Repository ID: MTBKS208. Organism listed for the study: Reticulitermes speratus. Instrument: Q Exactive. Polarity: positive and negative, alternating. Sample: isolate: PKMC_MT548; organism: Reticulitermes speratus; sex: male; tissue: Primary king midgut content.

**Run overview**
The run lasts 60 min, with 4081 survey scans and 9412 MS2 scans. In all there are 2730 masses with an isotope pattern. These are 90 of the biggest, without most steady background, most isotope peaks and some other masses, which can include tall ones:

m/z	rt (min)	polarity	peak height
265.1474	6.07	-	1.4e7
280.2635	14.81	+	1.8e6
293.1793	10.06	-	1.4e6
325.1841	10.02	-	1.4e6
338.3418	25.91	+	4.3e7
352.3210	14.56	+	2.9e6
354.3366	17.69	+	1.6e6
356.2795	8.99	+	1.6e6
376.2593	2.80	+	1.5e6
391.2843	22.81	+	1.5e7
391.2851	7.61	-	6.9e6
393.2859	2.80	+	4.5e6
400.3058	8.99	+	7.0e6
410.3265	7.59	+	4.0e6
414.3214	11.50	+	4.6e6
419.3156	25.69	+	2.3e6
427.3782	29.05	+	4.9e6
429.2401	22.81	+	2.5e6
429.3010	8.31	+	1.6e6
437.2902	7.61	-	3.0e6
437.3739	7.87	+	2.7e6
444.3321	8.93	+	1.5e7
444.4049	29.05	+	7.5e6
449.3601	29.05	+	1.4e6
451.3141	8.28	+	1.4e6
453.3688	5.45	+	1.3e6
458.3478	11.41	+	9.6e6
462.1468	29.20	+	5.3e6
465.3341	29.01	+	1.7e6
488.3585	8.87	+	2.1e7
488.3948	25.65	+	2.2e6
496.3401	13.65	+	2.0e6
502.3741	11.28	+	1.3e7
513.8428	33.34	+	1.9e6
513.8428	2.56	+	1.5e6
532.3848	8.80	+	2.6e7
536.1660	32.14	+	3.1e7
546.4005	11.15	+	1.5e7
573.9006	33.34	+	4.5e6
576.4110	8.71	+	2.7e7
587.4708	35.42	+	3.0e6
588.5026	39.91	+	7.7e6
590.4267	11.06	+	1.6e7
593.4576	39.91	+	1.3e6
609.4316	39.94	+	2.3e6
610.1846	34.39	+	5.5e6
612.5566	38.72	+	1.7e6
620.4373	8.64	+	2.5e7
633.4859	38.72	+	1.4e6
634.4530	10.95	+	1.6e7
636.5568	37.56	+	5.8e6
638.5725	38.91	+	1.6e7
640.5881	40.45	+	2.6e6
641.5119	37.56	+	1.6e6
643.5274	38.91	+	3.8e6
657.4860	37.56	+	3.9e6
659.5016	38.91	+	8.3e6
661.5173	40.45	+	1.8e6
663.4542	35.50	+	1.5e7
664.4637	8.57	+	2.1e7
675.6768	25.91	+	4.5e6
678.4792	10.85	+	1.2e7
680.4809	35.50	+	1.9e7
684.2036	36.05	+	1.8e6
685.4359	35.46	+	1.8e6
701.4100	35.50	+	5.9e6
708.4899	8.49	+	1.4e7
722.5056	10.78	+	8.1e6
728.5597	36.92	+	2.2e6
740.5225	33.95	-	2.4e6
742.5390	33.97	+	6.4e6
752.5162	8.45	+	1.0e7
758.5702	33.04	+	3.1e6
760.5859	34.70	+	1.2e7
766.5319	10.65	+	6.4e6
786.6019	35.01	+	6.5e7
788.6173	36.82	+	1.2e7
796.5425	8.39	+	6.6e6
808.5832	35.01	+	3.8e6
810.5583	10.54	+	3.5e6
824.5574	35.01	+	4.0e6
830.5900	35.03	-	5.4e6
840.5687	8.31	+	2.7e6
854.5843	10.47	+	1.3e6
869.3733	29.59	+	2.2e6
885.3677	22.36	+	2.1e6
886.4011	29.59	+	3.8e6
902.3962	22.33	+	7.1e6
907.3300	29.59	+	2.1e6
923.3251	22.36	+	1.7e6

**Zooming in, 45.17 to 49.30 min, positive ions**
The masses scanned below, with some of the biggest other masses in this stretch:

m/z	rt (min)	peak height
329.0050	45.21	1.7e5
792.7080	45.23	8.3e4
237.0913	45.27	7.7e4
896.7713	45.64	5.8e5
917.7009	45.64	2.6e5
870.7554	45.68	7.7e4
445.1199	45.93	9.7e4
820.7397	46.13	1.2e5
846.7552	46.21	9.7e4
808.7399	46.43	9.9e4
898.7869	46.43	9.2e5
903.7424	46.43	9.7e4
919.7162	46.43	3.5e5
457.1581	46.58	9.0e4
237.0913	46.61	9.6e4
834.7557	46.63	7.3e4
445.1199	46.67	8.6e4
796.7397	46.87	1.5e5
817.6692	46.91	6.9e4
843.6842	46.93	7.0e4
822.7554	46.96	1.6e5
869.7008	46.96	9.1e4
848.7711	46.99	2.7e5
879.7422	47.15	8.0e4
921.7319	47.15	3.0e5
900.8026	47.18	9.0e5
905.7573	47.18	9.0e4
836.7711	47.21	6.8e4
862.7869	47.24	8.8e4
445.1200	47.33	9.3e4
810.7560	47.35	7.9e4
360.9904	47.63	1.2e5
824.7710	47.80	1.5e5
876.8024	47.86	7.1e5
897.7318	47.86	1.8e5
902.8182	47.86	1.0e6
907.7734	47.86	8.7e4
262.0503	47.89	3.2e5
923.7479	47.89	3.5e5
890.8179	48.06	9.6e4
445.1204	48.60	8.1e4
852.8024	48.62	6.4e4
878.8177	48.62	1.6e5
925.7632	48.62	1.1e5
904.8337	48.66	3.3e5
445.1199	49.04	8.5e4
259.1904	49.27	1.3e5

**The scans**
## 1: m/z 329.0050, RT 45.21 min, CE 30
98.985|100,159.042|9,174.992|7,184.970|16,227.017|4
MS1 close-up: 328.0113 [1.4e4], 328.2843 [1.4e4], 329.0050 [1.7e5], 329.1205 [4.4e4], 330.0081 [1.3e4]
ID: Formula candidates: C7H11ClN4O7P+, score 0.10.

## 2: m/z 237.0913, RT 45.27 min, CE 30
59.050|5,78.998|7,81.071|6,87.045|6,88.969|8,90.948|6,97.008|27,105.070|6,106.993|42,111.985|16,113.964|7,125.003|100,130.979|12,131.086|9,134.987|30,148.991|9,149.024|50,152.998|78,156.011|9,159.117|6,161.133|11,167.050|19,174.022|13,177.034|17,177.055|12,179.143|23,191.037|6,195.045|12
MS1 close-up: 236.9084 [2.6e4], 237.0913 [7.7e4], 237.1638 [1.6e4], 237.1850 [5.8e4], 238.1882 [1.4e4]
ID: Unknown. The spectrum may be mixed.

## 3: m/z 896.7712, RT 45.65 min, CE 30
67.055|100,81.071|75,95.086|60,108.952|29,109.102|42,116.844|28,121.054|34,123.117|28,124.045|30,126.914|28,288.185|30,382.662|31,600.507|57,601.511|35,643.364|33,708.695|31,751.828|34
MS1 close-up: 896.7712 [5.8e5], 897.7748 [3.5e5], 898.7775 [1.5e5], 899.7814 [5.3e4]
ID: Ion formula probably C57H102NO6+. This scan alone may not settle the call.

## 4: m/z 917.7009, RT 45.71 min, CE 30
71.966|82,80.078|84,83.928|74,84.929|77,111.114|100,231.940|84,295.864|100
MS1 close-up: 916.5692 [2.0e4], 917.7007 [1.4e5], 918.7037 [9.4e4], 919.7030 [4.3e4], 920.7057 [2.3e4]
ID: Ion formula probably C57H98KO6+. This ion alone may not settle the call. Much of the strong signal is not assigned to this ion.

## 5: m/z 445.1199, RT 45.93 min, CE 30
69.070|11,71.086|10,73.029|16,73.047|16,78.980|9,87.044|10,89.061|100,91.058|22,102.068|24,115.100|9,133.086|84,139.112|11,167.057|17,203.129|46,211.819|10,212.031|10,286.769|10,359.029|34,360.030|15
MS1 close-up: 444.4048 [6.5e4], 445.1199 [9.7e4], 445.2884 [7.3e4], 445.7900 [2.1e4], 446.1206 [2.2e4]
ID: Likely magnesium adduct ion: MgC18H21N4O8+. The spectrum may be mixed.

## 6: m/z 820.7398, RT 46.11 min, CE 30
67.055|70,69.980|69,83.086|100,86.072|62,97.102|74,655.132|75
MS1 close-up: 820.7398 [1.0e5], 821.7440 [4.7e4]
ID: Likely formula C51H94O6 ([M+NH4]+, ion C51H98NO6+). This scan alone may not settle the call.
Assigned peaks: 67.055 C5H7+; 83.086 C6H11+; 97.102 C7H13+

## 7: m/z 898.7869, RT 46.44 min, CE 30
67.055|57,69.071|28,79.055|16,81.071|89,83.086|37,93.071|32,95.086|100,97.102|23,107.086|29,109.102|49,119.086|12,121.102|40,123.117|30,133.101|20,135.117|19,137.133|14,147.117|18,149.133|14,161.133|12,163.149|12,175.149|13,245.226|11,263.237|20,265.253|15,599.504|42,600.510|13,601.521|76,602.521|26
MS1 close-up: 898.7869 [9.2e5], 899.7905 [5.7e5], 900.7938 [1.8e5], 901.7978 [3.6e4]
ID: Level 3: TG 54:5 | C57H100O6 | [M+NH4]+.
Assigned peaks: 67.055 C5H7+; 69.071 C5H9+; 79.055 C6H7+; 81.071 C6H9+; 83.086 C6H11+; 93.071 C7H9+; 95.086 C7H11+; 97.102 C7H13+; 107.086 C8H11+; 109.102 C8H13+; 119.086 C9H11+; 121.102 C9H13+; 123.117 C9H15+; 133.101 C10H13+; 135.117 C10H15+; 137.133 C10H17+; 147.117 C11H15+; 149.133 C11H17+; 161.133 C12H17+; 163.149 C12H19+; 175.149 C13H19+; 263.237 C18H31O+; 265.253 C18H33O+; 599.504 C39H67O4+; 601.521 C39H69O4+

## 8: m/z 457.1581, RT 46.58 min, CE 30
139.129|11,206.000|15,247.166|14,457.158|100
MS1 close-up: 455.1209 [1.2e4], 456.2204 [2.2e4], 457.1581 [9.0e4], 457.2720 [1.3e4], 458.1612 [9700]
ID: The ion is C21H26N2NaO8+. This ion alone may not settle the call.

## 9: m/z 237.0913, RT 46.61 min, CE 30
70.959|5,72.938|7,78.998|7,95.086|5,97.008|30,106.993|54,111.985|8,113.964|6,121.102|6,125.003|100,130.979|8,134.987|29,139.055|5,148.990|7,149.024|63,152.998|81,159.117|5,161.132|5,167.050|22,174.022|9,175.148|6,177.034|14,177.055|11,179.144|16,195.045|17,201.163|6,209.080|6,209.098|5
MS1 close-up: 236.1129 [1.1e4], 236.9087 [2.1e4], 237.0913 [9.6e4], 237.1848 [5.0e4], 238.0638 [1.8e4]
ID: No annotation. The spectrum may be mixed.

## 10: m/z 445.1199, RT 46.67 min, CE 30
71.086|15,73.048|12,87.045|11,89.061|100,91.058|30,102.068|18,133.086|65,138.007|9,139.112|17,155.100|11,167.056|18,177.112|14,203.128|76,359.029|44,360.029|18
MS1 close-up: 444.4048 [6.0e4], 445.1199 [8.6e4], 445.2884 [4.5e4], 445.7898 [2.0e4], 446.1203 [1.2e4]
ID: Likely magnesium adduct ion: MgC18H21N4O8+. The spectrum may be mixed.

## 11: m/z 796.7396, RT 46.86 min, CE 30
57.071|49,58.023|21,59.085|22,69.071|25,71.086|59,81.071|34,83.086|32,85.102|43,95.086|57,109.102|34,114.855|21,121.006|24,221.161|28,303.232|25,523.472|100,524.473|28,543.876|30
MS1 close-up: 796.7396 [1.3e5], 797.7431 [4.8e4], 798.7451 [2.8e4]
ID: The ion is C49H98NO6+.
Assigned peaks: 57.071 C4H9+; 59.085 C4H11+; 69.071 C5H9+; 71.086 C5H11+; 81.071 C6H9+; 83.086 C6H11+; 85.102 C6H13+; 95.086 C7H11+; 109.102 C8H13+; 303.232 C20H31O2+

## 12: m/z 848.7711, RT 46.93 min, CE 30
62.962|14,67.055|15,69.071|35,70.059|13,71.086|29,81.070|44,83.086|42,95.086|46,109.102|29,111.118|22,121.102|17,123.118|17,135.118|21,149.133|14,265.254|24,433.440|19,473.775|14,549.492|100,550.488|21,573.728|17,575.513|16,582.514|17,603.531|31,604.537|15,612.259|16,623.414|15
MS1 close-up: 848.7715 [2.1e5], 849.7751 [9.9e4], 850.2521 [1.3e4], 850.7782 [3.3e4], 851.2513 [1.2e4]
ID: The ion is C53H102NO6+.
Assigned peaks: 67.055 C5H7+; 69.071 C5H9+; 71.086 C5H11+; 81.070 C6H9+; 83.086 C6H11+; 95.086 C7H11+; 109.102 C8H13+; 111.118 C8H15+; 121.102 C9H13+; 123.118 C9H15+; 135.118 C10H15+; 149.133 C11H17+; 265.254 C18H33O+

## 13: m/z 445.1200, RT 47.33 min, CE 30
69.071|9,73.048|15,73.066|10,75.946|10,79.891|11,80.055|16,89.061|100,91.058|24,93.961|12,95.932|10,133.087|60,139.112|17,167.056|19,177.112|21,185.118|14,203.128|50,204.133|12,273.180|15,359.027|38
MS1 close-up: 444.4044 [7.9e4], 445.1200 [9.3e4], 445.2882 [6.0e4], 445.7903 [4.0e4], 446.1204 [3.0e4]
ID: Likely magnesium adduct ion: MgC18H21N4O8+. The spectrum may be mixed.

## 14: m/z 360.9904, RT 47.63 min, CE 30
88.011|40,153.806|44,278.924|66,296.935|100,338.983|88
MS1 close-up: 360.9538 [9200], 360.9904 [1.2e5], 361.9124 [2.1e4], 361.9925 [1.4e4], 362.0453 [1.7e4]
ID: Reads as inorganic or metal-containing ion.

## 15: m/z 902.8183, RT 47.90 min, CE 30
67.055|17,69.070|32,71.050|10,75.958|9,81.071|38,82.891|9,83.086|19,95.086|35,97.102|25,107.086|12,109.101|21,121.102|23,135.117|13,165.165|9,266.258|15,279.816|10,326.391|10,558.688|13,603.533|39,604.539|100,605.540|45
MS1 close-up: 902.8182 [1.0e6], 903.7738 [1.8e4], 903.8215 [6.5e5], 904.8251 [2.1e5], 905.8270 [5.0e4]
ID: The ion is C57H108NO6+.
Assigned peaks: 67.055 C5H7+; 69.070 C5H9+; 71.050 C4H7O+; 81.071 C6H9+; 83.086 C6H11+; 95.086 C7H11+; 97.102 C7H13+; 107.086 C8H11+; 109.101 C8H13+; 121.102 C9H13+; 135.117 C10H15+; 165.165 C12H21+

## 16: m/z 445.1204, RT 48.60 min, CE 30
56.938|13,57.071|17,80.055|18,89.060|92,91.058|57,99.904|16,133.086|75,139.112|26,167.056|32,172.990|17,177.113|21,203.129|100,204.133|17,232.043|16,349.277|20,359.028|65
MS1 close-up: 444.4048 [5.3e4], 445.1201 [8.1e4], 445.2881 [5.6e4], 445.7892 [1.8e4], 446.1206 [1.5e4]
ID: Likely magnesium adduct ion: MgC18H21N4O8+. The spectrum may be mixed.

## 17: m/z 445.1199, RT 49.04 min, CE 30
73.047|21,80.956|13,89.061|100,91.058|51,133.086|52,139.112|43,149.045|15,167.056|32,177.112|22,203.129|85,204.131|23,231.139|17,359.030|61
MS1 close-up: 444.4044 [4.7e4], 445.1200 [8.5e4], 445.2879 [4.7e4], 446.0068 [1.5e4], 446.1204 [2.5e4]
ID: Likely magnesium adduct ion: MgC18H21N4O8+. The spectrum may be mixed.

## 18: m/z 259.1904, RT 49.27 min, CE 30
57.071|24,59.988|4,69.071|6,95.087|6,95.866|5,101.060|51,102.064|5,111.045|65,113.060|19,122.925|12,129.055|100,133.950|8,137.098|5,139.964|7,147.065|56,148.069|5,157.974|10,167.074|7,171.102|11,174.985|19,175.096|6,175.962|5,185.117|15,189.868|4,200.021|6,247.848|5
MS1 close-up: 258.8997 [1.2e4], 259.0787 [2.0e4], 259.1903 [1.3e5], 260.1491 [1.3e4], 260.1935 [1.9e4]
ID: Tentatively dibutyladipate, CCCCOC(=O)CCCCC(=O)OCCCC (C14H26O4, [M+H]+).
Structure candidates for C14H26O4 [M+H]+, most likely first: dibutyladipate, CCCCOC(=O)CCCCC(=O)OCCCC 54%; Diisobutyl adipate, CC(C)COC(=O)CCCCC(=O)OCC(C)C 19%; none of these 27%
Assigned peaks: 57.071 C4H9+; 69.071 C5H9+ loss of C9H18O4; 95.087 C7H11+ loss of C7H16O4; 101.060 C5H9O2+ loss of C9H18O2; 111.045 C6H7O2+; 113.060 C6H9O2+ loss of C8H18O2; 129.055 C6H9O3+ loss of C8H18O; 147.065 C6H11O4+ loss of C8H16; 171.102 C9H15O3+ loss of C5H12O; 175.096 C8H15O4+ loss of C6H12; 185.117 C10H17O3+ loss of C4H10O

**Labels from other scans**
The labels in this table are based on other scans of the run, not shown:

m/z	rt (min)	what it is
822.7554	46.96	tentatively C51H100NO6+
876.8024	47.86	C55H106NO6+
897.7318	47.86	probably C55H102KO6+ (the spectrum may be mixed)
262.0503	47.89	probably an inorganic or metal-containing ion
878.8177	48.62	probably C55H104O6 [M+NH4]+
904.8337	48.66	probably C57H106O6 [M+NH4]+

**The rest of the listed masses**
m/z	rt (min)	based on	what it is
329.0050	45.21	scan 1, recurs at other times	no label (perhaps background, or a peak's tail)
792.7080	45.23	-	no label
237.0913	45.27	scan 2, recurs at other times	no label (perhaps background, or a peak's tail)
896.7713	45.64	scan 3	tentatively C57H102NO6+
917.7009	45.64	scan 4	tentatively C57H98KO6+ (the spectrum may be mixed)
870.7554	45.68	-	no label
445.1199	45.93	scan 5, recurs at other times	probably a magnesium adduct ion (perhaps background, or a peak's tail)
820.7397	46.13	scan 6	probably C51H94O6 [M+NH4]+
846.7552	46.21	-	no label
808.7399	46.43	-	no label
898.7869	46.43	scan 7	TG 54:5, C57H100O6 [M+NH4]+
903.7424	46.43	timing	probably [M+Na]+ of the molecule that gives 898.7869 (TG 54:5)
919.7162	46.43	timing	probably [M+K]+ of the molecule that gives 898.7869 (TG 54:5)
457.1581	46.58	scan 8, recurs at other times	probably C21H26N2NaO8+ (perhaps background, or a peak's tail)
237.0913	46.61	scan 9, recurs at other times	no label (perhaps background, or a peak's tail)
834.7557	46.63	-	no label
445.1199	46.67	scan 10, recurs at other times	probably a magnesium adduct ion (perhaps background, or a peak's tail)
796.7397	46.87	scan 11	C49H98NO6+
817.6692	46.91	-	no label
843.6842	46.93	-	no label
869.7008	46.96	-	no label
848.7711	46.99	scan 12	C53H102NO6+
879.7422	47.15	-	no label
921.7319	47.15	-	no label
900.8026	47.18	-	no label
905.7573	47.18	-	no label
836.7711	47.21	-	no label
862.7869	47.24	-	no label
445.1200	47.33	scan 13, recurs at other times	probably a magnesium adduct ion (perhaps background, or a peak's tail)
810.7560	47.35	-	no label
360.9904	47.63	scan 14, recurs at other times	probably an inorganic or metal-containing ion (perhaps background, or a peak's tail)
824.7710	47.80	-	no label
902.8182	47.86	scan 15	C57H108NO6+, which with 907.7734 and 923.7479 fits [M+NH4]+ of C57H104O6
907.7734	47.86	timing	probably [M+Na]+ of the molecule that gives 902.8182 (C57H104O6)
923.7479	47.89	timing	probably [M+K]+ of the molecule that gives 902.8182 (C57H104O6)
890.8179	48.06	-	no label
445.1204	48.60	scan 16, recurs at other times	probably a magnesium adduct ion (perhaps background, or a peak's tail)
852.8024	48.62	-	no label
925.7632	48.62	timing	probably [M+K]+ of the molecule that gives 904.8337 (C57H106O6)
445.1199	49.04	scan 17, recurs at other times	probably a magnesium adduct ion (perhaps background, or a peak's tail)
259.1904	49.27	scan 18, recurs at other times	tentatively dibutyladipate, C14H26O4 [M+H]+, usually a lab contaminant (perhaps background, or a peak's tail)

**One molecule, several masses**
- At 46.43 min, 3 masses probably come from one molecule, TG 54:5 (C57H100O6): 898.7869 [M+NH4]+, 903.7424 [M+Na]+ and 919.7162 [M+K]+.
- At 47.86 min, 3 masses probably come from one molecule, C57H104O6: 902.8182 [M+NH4]+, 907.7734 [M+Na]+ and 923.7479 [M+K]+.
- At 48.66 min, 2 masses probably come from one molecule, C57H106O6: 904.8337 [M+NH4]+ and 925.7632 [M+K]+.